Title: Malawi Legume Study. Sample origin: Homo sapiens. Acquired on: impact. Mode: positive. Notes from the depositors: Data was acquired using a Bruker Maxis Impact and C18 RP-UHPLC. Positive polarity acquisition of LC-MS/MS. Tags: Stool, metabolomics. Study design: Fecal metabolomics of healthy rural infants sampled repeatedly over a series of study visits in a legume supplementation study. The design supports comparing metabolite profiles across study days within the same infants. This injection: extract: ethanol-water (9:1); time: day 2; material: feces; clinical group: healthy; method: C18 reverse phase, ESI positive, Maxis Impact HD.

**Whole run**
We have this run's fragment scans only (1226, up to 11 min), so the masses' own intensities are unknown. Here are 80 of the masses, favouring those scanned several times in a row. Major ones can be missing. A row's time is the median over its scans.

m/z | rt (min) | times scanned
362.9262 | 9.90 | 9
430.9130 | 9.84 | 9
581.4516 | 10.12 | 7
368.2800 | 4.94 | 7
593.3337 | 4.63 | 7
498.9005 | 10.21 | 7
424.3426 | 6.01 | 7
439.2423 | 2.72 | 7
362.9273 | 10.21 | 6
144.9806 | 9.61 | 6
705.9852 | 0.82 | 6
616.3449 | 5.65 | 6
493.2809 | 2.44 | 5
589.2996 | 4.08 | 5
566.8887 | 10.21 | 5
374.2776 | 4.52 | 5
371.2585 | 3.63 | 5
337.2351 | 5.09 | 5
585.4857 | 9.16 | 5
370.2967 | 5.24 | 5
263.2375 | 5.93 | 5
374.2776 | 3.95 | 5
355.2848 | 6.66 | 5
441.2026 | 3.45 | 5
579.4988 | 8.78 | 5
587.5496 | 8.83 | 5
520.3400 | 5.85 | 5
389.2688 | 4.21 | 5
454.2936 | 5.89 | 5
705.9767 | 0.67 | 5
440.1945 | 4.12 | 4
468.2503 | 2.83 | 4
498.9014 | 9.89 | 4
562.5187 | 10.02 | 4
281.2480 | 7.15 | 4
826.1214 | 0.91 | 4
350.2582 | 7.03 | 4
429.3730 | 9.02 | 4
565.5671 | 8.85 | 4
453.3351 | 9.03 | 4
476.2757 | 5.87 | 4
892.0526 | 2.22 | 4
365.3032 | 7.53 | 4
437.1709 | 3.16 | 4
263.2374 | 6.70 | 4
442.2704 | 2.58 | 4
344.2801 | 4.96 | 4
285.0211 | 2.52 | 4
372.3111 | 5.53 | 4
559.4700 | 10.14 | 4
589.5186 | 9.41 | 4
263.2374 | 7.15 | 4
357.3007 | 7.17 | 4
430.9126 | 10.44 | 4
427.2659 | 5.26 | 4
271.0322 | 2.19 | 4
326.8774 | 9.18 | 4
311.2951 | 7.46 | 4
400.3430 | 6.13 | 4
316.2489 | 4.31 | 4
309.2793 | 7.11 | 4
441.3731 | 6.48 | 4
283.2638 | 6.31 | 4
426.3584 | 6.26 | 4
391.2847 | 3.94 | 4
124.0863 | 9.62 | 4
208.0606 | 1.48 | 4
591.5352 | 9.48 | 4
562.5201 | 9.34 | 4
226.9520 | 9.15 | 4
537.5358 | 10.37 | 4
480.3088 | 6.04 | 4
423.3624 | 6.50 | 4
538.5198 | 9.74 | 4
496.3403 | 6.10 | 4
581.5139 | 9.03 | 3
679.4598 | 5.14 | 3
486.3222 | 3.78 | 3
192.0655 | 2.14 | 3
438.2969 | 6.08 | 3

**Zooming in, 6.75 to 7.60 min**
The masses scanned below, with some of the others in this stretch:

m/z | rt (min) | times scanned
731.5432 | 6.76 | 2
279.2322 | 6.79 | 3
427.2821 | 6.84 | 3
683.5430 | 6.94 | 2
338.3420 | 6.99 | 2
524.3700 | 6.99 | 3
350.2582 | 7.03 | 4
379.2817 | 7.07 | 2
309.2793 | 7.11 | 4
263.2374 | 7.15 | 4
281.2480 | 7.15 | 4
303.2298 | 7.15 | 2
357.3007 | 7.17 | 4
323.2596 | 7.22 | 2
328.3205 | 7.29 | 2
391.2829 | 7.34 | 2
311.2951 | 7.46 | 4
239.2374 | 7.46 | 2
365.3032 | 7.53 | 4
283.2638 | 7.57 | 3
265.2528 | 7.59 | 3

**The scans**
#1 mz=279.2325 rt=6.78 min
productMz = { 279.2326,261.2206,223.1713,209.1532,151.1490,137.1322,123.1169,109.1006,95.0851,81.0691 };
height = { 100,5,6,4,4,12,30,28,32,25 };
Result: Ion formula C18H31O2+; adduct and structure open. Class: Fatty Acyls.
Peak formulas, by exact mass: 279.2326 C18H31O2+ (precursor); 261.2206 C18H29O+ loss of H2O; 209.1532 C13H21O2+ loss of C5H10; 137.1322 C10H17+; 123.1169 C9H15+; 109.1006 C8H13+; 95.0851 C7H11+; 81.0691 C6H9+

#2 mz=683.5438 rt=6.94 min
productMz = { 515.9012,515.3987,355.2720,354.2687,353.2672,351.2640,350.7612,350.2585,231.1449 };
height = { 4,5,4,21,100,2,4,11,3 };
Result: Ion formula C38H76NaO8+; adduct and structure open.
Peak formulas, by exact mass: 353.2672 C21H37O4+

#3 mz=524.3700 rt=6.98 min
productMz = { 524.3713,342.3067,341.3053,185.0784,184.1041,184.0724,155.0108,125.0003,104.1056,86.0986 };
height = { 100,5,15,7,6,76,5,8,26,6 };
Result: Level 3: LPC 18:0 | C26H54NO7P | [M+H]+.
Peak formulas, by exact mass: 524.3713 C26H55NO7P+ (precursor); 341.3053 C21H41O3+; 184.0724 C5H15NO4P+; 155.0108 C3H8O5P+; 125.0003 C2H6O4P+

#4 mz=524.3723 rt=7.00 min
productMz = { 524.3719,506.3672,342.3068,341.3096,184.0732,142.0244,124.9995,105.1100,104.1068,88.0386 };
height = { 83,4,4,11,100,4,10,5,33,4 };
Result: Lipid: LPC 18:0 (C26H54NO7P, [M+H]+).
Peak formulas, by exact mass: 524.3719 C26H55NO7P+ (precursor); 184.0732 C5H15NO4P+; 124.9995 C2H6O4P+; 104.1068 C5H14NO+

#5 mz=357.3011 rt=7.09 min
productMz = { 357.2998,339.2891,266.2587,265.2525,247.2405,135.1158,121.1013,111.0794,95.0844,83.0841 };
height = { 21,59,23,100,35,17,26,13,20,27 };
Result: C21H40O4, [M+H]+: MG 18:1 or an isomer (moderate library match). Compound class: monoacylglycerol.
Peak formulas, by exact mass: 357.2998 C21H41O4+ (precursor); 339.2891 C21H39O3+ loss of H2O; 265.2525 C18H33O+ loss of C3H8O3; 247.2405 C18H31+; 135.1158 C10H15+; 121.1013 C9H13+; 111.0794 C7H11O+; 95.0844 C7H11+

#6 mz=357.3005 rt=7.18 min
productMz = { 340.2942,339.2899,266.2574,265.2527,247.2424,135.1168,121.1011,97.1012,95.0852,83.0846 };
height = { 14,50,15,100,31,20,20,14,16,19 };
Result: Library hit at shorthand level: MG 18:1 | C21H40O4 | [M+H]+. Class: monoacylglycerol.
Peak formulas, by exact mass: 339.2899 C21H39O3+ loss of H2O; 265.2527 C18H33O+ loss of C3H8O3; 247.2424 C18H31+; 135.1168 C10H15+; 121.1011 C9H13+; 97.1012 C7H13+; 95.0852 C7H11+; 83.0846 C6H11+

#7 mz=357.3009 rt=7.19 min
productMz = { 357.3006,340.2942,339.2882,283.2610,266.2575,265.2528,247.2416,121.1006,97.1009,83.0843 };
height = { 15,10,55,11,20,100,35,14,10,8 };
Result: [M+H]+ of MG 18:1, C21H40O4; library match, given at the level the spectrum supports. Belongs to monoacylglycerol.
Peak formulas, by exact mass: 357.3006 C21H41O4+ (precursor); 339.2882 C21H39O3+ loss of H2O; 265.2528 C18H33O+ loss of C3H8O3; 247.2416 C18H31+; 121.1006 C9H13+; 97.1009 C7H13+

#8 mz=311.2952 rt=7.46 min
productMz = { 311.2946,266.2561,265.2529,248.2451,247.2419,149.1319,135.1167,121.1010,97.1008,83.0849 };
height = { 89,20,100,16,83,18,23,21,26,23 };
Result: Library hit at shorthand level: FA 18:1 ethyl ester | C20H38O2 | [M+H]+. Double-bond position and branching are not determined. Class: fatty acid ester.
Peak formulas, by exact mass: 311.2946 C20H39O2+ (precursor); 265.2529 C18H33O+ loss of C2H6O; 247.2419 C18H31+; 149.1319 C11H17+; 135.1167 C10H15+; 121.1010 C9H13+; 97.1008 C7H13+; 83.0849 C6H11+

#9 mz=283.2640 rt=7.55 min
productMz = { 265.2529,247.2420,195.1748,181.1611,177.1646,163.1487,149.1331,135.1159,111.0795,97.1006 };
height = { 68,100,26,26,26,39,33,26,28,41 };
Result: Ion formula C18H35O2+; adduct and structure open.
Peak formulas, by exact mass: 265.2529 C18H33O+ loss of H2O; 247.2420 C18H31+ loss of 2 H2O; 195.1748 C13H23O+ loss of C5H12O; 149.1331 C11H17+; 135.1159 C10H15+; 111.0795 C7H11O+; 97.1006 C7H13+

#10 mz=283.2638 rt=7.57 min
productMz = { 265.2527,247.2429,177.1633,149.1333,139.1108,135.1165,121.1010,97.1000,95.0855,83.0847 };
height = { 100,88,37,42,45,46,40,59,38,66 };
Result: Ion formula C18H35O2+; adduct and structure open.
Peak formulas, by exact mass: 265.2527 C18H33O+ loss of H2O; 139.1108 C9H15O+; 135.1165 C10H15+; 121.1010 C9H13+; 97.1000 C7H13+; 95.0855 C7H11+; 83.0847 C6H11+

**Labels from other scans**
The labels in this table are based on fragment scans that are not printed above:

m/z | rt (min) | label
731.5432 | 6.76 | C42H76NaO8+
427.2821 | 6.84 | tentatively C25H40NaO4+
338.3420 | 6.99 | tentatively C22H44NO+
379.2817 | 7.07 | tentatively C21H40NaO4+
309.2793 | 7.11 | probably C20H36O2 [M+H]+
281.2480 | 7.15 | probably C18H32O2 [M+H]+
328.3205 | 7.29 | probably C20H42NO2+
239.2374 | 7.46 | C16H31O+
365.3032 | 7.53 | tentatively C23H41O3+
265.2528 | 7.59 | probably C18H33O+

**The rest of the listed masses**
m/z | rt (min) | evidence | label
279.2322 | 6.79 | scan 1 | C18H31O2+
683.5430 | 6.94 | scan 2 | C38H76NaO8+
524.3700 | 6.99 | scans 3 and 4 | LPC 18:0, C26H54NO7P [M+H]+
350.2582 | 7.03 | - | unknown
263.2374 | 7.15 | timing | probably [M+H-H2O]+ of the molecule that gives 281.2480 (C18H32O2)
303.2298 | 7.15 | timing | probably [M+Na]+ of the molecule that gives 281.2480 (C18H32O2)
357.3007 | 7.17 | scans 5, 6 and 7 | putatively MG 18:1, C21H40O4 [M+H]+
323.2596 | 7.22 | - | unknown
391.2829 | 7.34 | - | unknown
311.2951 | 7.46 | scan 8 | putatively FA 18:1 ethyl ester, C20H38O2 [M+H]+
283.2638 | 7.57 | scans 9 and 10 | C18H35O2+

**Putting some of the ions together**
- At 7.15 min, 3 masses probably come from one molecule, C18H32O2: 281.2480 [M+H]+, 303.2298 [M+Na]+ and 263.2374 [M+H-H2O]+.